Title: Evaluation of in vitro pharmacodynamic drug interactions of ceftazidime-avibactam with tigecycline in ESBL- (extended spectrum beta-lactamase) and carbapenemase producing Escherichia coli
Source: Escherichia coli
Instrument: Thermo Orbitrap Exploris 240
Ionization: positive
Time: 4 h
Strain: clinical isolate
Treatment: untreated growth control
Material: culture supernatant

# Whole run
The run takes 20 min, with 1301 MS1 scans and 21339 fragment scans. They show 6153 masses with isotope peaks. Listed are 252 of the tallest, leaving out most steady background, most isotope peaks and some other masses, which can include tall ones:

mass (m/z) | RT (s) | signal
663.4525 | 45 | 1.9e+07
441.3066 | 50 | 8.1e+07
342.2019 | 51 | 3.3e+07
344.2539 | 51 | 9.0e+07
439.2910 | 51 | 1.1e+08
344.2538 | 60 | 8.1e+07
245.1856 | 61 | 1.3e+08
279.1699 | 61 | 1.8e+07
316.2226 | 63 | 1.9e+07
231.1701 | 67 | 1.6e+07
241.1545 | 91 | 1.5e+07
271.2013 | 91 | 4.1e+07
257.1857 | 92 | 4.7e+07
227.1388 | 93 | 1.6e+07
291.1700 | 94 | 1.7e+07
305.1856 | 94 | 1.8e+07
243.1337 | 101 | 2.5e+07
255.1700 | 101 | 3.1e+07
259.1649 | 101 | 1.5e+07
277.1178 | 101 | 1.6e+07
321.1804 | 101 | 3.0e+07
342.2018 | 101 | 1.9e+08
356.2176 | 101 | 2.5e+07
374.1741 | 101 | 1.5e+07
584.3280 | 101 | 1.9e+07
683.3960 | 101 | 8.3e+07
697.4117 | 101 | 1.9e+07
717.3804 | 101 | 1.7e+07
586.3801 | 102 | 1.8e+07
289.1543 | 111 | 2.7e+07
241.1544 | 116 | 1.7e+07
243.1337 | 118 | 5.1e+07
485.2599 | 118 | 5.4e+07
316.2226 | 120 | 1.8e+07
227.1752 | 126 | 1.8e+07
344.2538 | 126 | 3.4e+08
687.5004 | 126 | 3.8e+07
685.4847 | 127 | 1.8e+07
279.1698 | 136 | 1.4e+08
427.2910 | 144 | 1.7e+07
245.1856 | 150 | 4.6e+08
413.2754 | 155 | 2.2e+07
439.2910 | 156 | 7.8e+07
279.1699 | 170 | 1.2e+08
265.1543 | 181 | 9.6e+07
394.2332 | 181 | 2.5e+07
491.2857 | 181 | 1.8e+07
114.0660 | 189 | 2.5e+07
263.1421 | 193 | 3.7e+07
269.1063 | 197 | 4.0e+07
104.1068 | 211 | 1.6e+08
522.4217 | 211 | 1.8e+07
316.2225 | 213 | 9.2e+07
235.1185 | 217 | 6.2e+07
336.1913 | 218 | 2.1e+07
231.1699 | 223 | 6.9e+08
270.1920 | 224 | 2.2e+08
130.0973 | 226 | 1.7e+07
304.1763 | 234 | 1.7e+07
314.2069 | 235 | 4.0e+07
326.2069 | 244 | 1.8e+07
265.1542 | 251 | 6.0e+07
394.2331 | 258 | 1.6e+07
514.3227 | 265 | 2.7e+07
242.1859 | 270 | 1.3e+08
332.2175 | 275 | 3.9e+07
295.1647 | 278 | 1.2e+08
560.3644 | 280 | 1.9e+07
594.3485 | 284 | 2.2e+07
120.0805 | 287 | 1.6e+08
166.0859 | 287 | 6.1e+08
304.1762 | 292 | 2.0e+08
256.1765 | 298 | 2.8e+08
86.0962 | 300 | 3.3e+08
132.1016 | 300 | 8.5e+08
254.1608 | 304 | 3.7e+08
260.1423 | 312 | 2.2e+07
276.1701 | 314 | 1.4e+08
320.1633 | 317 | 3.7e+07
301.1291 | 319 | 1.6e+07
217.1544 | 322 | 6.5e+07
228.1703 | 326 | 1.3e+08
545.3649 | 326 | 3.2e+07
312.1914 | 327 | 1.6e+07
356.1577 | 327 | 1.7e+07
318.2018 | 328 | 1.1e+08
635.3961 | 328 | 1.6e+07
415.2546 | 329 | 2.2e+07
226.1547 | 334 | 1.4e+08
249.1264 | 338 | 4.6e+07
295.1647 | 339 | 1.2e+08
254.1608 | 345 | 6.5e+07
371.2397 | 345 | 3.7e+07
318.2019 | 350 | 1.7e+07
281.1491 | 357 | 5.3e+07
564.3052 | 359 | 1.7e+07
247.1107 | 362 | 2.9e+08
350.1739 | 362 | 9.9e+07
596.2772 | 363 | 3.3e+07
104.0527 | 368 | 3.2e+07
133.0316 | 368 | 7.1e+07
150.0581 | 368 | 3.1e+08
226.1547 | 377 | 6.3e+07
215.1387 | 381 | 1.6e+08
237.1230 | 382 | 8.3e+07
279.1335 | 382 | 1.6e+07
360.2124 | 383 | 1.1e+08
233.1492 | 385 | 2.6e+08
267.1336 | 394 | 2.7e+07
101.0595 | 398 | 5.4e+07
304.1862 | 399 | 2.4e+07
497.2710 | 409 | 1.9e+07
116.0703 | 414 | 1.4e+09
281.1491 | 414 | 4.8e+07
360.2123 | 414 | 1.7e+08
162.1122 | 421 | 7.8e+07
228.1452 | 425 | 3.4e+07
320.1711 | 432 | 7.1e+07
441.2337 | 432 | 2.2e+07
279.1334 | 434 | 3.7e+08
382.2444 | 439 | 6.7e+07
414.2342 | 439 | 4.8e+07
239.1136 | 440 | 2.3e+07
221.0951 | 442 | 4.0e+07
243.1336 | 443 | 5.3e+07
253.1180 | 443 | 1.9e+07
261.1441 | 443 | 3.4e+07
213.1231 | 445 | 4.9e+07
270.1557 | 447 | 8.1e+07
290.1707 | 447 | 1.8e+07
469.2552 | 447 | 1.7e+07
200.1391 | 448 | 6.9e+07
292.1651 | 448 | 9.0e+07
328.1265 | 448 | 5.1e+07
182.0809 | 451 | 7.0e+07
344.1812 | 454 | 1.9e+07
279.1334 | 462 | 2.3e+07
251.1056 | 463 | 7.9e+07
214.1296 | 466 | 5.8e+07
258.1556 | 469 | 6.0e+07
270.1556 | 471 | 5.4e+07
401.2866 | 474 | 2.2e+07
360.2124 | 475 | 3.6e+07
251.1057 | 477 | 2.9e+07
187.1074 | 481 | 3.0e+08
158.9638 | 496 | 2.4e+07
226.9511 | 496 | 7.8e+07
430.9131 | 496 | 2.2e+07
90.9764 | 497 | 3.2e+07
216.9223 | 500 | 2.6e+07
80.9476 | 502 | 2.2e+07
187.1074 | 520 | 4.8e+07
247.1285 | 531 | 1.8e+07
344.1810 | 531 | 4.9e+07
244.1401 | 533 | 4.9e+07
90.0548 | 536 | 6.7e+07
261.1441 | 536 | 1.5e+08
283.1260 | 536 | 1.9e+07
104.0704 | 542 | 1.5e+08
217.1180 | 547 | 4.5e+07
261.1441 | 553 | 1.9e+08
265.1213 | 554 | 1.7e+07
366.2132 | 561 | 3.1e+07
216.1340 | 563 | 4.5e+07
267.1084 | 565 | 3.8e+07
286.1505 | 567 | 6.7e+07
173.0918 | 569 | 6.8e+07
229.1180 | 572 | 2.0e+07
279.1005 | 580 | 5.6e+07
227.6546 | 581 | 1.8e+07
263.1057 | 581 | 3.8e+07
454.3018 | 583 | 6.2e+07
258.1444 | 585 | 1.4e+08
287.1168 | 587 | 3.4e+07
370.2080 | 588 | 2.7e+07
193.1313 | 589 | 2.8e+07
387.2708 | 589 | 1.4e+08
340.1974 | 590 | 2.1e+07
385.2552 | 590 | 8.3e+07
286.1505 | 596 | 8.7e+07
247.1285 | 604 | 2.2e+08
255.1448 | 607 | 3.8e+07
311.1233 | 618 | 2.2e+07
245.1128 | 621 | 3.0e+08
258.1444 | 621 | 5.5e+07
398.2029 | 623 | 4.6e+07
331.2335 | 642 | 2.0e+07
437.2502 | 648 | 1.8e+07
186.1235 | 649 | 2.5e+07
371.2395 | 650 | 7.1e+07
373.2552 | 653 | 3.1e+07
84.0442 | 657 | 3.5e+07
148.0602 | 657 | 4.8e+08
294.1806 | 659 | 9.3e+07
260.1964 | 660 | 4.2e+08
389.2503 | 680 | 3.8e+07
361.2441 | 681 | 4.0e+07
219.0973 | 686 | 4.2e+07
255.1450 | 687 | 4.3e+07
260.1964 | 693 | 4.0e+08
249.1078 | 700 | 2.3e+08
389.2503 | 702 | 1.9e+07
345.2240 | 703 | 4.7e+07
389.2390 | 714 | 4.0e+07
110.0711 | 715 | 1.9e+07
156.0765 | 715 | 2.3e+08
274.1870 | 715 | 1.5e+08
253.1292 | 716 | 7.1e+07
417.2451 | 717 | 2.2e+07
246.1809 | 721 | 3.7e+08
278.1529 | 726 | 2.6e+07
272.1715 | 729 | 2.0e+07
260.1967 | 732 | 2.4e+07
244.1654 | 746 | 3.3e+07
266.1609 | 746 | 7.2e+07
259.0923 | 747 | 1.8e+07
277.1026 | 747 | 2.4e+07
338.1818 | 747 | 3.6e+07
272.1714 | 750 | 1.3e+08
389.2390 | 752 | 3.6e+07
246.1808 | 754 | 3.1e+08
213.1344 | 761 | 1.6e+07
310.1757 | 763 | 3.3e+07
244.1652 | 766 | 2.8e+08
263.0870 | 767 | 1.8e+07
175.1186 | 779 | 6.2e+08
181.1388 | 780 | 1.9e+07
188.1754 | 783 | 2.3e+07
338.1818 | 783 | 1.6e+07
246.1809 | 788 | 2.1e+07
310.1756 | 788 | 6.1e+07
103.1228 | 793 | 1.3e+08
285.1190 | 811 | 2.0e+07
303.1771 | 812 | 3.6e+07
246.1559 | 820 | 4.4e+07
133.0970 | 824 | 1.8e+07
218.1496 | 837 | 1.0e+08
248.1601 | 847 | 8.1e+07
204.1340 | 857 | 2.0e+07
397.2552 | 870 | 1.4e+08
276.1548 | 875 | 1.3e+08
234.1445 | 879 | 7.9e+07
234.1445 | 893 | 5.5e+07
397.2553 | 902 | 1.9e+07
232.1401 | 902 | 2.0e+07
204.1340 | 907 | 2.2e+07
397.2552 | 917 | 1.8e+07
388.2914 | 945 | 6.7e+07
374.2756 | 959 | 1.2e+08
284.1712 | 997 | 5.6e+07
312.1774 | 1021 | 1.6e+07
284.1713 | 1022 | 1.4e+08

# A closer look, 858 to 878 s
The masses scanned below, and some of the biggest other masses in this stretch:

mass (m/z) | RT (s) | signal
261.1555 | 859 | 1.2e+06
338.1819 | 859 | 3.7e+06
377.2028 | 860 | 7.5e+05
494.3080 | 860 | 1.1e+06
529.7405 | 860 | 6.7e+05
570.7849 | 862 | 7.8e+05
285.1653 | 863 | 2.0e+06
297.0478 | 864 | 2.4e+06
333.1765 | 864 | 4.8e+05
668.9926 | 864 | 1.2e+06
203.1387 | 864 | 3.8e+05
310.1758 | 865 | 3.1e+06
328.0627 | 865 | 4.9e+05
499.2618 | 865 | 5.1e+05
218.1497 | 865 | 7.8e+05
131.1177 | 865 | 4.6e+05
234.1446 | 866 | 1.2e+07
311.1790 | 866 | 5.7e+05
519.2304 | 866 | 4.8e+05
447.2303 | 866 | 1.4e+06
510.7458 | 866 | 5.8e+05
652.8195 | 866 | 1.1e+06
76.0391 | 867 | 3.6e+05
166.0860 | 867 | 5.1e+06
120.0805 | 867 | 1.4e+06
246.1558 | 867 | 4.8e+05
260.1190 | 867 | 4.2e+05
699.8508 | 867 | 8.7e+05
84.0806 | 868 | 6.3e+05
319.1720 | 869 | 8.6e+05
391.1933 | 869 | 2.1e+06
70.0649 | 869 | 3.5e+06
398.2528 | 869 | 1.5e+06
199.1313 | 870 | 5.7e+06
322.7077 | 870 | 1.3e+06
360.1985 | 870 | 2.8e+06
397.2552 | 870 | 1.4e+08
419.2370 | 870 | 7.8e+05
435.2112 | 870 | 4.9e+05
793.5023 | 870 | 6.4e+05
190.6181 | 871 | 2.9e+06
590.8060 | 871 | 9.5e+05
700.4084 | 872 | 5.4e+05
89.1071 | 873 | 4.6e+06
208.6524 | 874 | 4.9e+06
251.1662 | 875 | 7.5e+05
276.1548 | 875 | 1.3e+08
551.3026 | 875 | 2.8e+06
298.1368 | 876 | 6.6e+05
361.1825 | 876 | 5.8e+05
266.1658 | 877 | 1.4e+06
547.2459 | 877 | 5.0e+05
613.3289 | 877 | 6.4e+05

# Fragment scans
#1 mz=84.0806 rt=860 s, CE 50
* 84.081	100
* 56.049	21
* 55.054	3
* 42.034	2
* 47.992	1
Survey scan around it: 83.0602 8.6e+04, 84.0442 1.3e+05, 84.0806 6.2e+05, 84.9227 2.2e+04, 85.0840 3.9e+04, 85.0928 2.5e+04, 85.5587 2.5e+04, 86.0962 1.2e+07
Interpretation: Ion formula C5H10N+; adduct and structure open. Possibly formed in the source. Estimated probability 1.00.
Fragment ions: 42.034 = C2H4N+; 55.054 = C4H7+; 56.049 = C3H6N+; 84.081 = precursor

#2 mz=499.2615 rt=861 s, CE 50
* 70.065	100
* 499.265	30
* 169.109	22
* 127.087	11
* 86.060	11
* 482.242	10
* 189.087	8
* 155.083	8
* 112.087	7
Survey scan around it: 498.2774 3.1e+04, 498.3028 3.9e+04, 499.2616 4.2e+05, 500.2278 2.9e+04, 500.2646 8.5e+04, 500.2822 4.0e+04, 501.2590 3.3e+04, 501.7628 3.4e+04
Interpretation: Likely formula C20H34N8O7 ([M+H]+, ion C20H35N8O7+). Estimated probability 0.96. Likely class: Polypeptides.
Fragment ions: 70.065 = C4H8N+; 86.060 = C4H8NO+; 112.087 = C5H10N3+; 127.087 = C6H11N2O+; 169.109 = C7H13N4O+; 189.087 = C7H13N2O4+; 499.265 = precursor
Ranked candidates for C20H34N8O7 [M+H]+: 15% N=C(N)NCCCC(N)C(=O)NCC(=O)N1CCCC1C(=O)N1CC(O)CC1C(=O)NCC(=O)O (in silico); 85% not listed

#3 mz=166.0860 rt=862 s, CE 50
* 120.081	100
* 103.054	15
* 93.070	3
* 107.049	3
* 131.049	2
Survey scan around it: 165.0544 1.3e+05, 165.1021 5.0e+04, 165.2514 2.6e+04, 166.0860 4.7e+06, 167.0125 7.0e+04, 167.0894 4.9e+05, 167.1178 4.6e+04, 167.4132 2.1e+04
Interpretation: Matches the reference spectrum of Phenylalanine. Formula C9H11NO2, ion [M+H]+, structure NC(Cc1ccccc1)C(=O)O. Compound class: Organic acids and derivatives > Carboxylic acids and derivatives.
Fragment ions: 93.070 = C7H9+; 103.054 = C8H7+; 107.049 = C7H7O+; 120.081 = C8H10N+; 131.049 = C9H7O+

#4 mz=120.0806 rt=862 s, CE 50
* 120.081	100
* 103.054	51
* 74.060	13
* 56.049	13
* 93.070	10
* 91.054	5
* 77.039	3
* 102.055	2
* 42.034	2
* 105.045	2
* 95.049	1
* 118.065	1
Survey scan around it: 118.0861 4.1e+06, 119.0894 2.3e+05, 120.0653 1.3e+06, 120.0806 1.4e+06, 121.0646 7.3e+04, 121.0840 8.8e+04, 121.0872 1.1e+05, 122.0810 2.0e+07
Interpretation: Ion formula C8H10N+; adduct and structure open. Possibly formed in the source. Estimated probability 1.00.
Fragment ions: 56.049 = C3H6N+; 77.039 = C6H5+; 91.054 = C7H7+; 93.070 = C7H9+; 103.054 = C8H7+; 120.081 = precursor

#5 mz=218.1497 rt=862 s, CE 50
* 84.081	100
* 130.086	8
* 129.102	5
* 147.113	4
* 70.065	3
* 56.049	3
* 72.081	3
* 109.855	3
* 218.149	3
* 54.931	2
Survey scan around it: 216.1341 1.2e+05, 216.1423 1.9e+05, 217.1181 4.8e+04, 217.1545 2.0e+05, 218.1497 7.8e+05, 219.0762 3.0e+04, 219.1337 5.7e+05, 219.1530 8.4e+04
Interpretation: Ion formula C9H20N3O3+; adduct and structure open. Estimated probability 1.00. Likely class: Carboxylic acids and derivatives.
Fragment ions: 84.081 = C5H10N+; 129.102 = C6H13N2O+; 130.086 = C6H12NO2+; 147.113 = C6H15N2O2+; 218.149 = precursor

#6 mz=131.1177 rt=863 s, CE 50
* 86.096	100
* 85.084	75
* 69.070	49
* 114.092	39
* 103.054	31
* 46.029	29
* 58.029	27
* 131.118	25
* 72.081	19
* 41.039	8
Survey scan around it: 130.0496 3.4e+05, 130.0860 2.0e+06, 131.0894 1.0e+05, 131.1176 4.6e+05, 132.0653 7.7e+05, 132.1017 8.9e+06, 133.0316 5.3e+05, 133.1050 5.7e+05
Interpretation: Likely formula C6H14N2O ([M+H]+, ion C6H15N2O+). Estimated probability 0.97. Likely class: Carboxylic acids and derivatives.
Fragment ions: 41.039 = C3H5+; 46.029 = CH4NO+; 58.029 = C2H4NO+; 69.070 = C5H9+; 72.081 = C4H10N+; 86.096 = C5H12N+; 114.092 = C6H12NO+; 131.118 = precursor
Ranked candidates for C6H14N2O [M+H]+: 45% N-(5-aminopentyl)formamide, NCCCCCNC=O; 55% not listed

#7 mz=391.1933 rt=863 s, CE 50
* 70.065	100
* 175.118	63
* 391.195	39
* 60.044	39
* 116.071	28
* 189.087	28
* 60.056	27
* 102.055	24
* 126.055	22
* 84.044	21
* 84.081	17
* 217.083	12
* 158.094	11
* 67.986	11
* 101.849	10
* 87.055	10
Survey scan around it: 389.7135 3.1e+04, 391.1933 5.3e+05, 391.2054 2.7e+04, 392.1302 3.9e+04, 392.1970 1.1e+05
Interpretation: Likely formula C14H26N6O7 ([M+H]+, ion C14H27N6O7+). Estimated probability 0.98. Likely class: Polypeptides.
Fragment ions: 60.044 = C2H6NO+; 70.065 = C4H8N+; 84.044 = C4H6NO+; 84.081 = C5H10N+; 87.055 = C3H7N2O+; 102.055 = C4H8NO2+; 116.071 = C5H10NO2+; 126.055 = C6H8NO2+; 175.118 = C6H15N4O2+; 189.087 = C7H13N2O4+; 217.083 = C8H13N2O5+; 391.195 = precursor
Ranked candidates for C14H26N6O7 [M+H]+: 48% Ser-Glu-Arg, NC(N)=NCCCC(NC(=O)C(CCC(=O)O)NC(=O)C(N)CO)C(=O)O; 4% Glu-Ser-Arg, NC(N)=NCCCC(NC(=O)C(CO)NC(=O)C(N)CCC(=O)O)C(=O)O; 48% not listed

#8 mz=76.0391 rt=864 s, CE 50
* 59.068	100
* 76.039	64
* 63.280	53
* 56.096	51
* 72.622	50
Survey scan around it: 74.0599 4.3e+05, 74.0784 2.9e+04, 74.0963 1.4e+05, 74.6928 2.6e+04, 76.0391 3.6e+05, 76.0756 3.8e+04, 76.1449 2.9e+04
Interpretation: Best ion formula, uncertain: C2H6NO2+. A better scan would help confirm this. Some main peaks are unassigned, so the spectrum may be mixed.

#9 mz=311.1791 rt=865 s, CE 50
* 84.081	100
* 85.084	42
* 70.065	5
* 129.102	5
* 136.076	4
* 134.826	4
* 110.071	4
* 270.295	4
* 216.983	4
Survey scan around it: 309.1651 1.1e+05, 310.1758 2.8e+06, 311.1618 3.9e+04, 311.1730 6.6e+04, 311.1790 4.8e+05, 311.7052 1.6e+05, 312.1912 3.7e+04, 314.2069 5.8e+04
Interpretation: Likely formula C15H23N3O4 ([M+H]+, ion C15H24N3O4+). The selected precursor is its M+1 isotope peak. Estimated probability 0.73.

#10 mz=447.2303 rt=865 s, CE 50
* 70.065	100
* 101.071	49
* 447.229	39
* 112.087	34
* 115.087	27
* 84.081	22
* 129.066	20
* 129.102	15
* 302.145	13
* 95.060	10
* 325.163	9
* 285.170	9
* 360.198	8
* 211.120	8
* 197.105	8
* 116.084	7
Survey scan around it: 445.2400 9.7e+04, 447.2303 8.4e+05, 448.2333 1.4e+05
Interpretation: Likely formula C16H30N8O7 ([M+H]+, ion C16H31N8O7+). Estimated probability 0.84. Likely class: Polypeptides.
Fragment ions: 70.065 = C4H8N+; 84.081 = C5H10N+; 95.060 = C5H7N2+; 101.071 = C4H9N2O+; 112.087 = C5H10N3+; 115.087 = C5H11N2O+; 129.066 = C5H9N2O2+; 129.102 = C6H13N2O+; 360.198 = C13H26N7O5+; 447.229 = precursor

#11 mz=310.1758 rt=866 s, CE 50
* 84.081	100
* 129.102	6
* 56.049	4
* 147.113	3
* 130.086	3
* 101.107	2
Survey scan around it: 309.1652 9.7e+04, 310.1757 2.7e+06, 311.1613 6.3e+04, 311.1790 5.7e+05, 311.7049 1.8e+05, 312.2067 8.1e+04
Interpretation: [M+H]+ of C15H23N3O4; a weak lead is H-Lys-Tyr-OH, NCCCCC(N)C(=O)NC(Cc1ccc(O)cc1)C(=O)O or something close to it. Estimated probability 0.53. Likely class: Carboxylic acids and derivatives.
Fragment ions: 84.081 = C5H10N+; 129.102 = C6H13N2O+
Ranked candidates for C15H23N3O4 [M+H]+: 35% H-Lys-Tyr-OH, NCCCCC(N)C(=O)NC(Cc1ccc(O)cc1)C(=O)O; 7% tyrosyllysine, NCCCCC(NC(=O)C(N)Cc1ccc(O)cc1)C(=O)O; 58% not listed

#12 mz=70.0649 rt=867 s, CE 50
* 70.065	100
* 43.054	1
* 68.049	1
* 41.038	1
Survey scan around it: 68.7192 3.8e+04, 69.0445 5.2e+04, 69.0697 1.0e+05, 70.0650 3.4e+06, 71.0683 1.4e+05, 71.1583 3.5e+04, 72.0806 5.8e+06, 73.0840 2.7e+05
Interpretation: Ion formula C4H8N+; adduct and structure open. Possibly formed in the source. Estimated probability 0.99.
Fragment ions: 41.038 = C3H5+; 43.054 = C3H7+; 70.065 = precursor

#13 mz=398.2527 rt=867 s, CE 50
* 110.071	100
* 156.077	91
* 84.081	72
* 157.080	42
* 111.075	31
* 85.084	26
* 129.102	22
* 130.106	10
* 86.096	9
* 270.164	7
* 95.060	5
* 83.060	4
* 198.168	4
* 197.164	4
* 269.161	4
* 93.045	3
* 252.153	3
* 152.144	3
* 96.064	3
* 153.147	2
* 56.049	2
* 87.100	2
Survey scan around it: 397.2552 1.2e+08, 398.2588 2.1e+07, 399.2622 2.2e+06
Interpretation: By mass alone: 156.077 C6H10N3O2+, 129.102 C6H13N2O+, 110.071 C5H8N3+, 95.060 C5H7N2+, 86.096 C5H12N+, 84.081 C5H10N+.

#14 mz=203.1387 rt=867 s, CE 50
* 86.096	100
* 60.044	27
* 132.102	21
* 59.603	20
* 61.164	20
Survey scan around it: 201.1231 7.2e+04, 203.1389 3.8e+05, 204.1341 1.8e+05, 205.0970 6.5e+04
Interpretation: Likely formula C9H18N2O3 ([M+H]+, ion C9H19N2O3+). Estimated probability 0.83. Likely class: Carboxylic acids and derivatives.
Fragment ions: 60.044 = C2H6NO+; 86.096 = C5H12N+; 132.102 = C6H14NO2+
Ranked candidates for C9H18N2O3 [M+H]+: 37% Ala-Leu, CC(C)CC(NC(=O)C(C)N)C(=O)O; 6% Leu-ala, CC(C)CC(N)C(=O)NC(C)C(=O)O; 5% Ala-Ile, CCC(C)C(NC(=O)C(C)N)C(=O)O; 52% not listed

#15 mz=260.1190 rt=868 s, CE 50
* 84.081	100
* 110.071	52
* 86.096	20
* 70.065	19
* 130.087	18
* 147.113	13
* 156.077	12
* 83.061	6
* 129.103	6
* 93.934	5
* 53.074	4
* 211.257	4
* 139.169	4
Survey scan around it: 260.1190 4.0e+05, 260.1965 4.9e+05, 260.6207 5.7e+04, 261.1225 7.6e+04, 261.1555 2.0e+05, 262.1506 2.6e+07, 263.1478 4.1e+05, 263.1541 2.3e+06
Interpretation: By mass alone: 156.077 C6H10N3O2+, 147.113 C6H15N2O2+, 129.103 C6H13N2O+, 110.071 C5H8N3+, 83.061 C4H7N2+, 70.065 C4H8N+. The spectrum may be mixed.

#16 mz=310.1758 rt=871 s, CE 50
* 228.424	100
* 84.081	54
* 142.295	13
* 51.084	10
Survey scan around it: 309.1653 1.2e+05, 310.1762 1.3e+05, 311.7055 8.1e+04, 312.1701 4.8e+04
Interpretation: Best ion formula, uncertain: C15H24N3O4+. A better scan would help confirm this. Some main peaks are unassigned, so the spectrum may be mixed.

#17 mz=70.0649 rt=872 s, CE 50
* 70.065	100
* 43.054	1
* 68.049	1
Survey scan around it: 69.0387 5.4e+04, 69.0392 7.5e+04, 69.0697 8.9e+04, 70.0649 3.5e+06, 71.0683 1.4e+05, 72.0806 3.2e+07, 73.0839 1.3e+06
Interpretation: Ion formula C4H8N+; adduct and structure open. Possibly formed in the source. Estimated probability 0.99.
Fragment ions: 43.054 = C3H7+; 70.065 = precursor

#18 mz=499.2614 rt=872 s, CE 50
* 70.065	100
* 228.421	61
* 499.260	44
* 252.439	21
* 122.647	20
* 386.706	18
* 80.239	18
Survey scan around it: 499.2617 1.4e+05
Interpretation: Ion formula C20H35N8O7+; adduct and structure open. A better scan would help confirm this.

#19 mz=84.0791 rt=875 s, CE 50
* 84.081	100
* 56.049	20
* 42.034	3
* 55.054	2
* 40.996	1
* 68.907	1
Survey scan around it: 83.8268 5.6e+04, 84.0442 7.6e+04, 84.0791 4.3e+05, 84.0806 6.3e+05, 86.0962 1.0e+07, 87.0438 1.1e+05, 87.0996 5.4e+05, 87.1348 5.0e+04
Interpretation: Likely formula C5H9N ([M+H]+, ion C5H10N+). Estimated probability 0.86. The spectrum may be mixed.
Fragment ions: 42.034 = C2H4N+; 55.054 = C4H7+; 56.049 = C3H6N+; 84.081 = precursor
Ranked candidates for C5H9N [M+H]+: 11% Pentanenitrile, CCCCC#N; 5% 2-ethyl-3-methyl-2H-azirine, CCC1N=C1C; 5% 2-Methylbutyronitrile, CCC(C)C#N; 79% not listed

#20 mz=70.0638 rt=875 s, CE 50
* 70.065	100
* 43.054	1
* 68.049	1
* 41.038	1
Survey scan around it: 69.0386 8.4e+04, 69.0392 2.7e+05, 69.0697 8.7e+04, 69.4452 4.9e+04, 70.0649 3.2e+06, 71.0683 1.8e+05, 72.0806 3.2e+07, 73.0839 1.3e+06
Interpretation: Best ion formula, uncertain: C4H8N+. Estimated probability 0.88.
Fragment ions: 41.038 = C3H5+; 43.054 = C3H7+; 70.065 = precursor

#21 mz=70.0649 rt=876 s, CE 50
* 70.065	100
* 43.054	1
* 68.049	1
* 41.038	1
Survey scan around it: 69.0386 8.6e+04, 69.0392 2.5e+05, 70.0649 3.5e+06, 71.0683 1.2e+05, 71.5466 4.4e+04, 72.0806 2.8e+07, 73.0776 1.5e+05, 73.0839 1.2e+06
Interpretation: Ion formula C4H8N+; adduct and structure open. Estimated probability 0.99.
Fragment ions: 41.038 = C3H5+; 43.054 = C3H7+; 70.065 = precursor

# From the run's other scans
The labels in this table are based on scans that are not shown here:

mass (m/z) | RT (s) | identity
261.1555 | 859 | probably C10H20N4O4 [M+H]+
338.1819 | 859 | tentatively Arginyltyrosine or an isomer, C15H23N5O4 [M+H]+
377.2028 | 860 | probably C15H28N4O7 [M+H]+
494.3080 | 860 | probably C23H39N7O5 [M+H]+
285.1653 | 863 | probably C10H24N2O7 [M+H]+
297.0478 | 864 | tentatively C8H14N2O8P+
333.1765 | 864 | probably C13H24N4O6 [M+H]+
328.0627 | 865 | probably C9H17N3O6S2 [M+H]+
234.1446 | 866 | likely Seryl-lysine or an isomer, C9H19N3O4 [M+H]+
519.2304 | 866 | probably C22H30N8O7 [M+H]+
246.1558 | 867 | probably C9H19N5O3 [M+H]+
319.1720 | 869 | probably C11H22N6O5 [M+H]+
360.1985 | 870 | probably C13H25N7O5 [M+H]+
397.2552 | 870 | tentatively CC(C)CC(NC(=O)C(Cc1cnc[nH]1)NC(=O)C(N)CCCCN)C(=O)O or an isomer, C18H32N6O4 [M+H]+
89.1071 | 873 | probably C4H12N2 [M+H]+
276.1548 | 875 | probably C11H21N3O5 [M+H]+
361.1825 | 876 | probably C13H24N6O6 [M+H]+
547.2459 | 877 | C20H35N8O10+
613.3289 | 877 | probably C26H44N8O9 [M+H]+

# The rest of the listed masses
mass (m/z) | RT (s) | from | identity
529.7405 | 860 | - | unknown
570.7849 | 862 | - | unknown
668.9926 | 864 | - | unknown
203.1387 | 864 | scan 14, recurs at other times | probably C9H18N2O3 [M+H]+ (perhaps background, or a peak's tail)
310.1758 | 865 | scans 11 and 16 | tentatively H-Lys-Tyr-OH or an isomer, C15H23N3O4 [M+H]+
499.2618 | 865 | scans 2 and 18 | probably C20H34N8O7 [M+H]+
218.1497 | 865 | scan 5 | C9H20N3O3+
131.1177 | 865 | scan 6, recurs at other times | probably C6H14N2O [M+H]+ (perhaps background, or a peak's tail)
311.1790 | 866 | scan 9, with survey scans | probably an isotope peak of 310.1758
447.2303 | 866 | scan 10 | probably C16H30N8O7 [M+H]+
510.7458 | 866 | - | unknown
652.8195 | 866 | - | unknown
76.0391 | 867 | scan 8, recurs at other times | tentatively C2H6NO2+ (the spectrum may be mixed) (perhaps background, or a peak's tail)
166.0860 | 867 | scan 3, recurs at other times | putatively Phenylalanine, C9H11NO2 [M+H]+ (perhaps background, or a peak's tail)
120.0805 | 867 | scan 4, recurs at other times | C8H10N+ (perhaps background, or a peak's tail)
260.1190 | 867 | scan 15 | unknown
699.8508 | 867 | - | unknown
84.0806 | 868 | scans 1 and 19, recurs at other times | probably C5H9N [M+H]+ (the spectrum may be mixed) (perhaps background, or a peak's tail)
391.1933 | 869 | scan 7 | probably C14H26N6O7 [M+H]+
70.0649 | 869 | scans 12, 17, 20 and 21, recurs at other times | C4H8N+ (perhaps background, or a peak's tail)
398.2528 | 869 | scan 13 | unknown
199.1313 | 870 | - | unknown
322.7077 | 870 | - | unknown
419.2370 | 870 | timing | probably [M+Na]+ of the molecule that gives 397.2552 (C18H32N6O4)
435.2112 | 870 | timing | probably [M+K]+ of the molecule that gives 397.2552 (C18H32N6O4)
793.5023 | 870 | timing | probably [2M+H]+ of the molecule that gives 397.2552 (C18H32N6O4)
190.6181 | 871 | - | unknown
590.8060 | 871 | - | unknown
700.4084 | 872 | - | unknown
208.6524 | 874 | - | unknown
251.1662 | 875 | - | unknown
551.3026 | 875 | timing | probably [2M+H]+ of the molecule that gives 276.1548 (C11H21N3O5)
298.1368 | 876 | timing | probably [M+Na]+ of the molecule that gives 276.1548 (C11H21N3O5)
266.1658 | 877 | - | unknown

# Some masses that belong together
- At 870 s, 4 masses probably come from one molecule, tentatively CC(C)CC(NC(=O)C(Cc1cnc[nH]1)NC(=O)C(N)CCCCN)C(=O)O or an isomer (C18H32N6O4): 397.2552 [M+H]+, 419.2370 [M+Na]+, 435.2112 [M+K]+ and 793.5023 [2M+H]+.
- At 875 s, 3 masses probably come from one molecule, C11H21N3O5: 276.1548 [M+H]+, 298.1368 [M+Na]+ and 551.3026 [2M+H]+.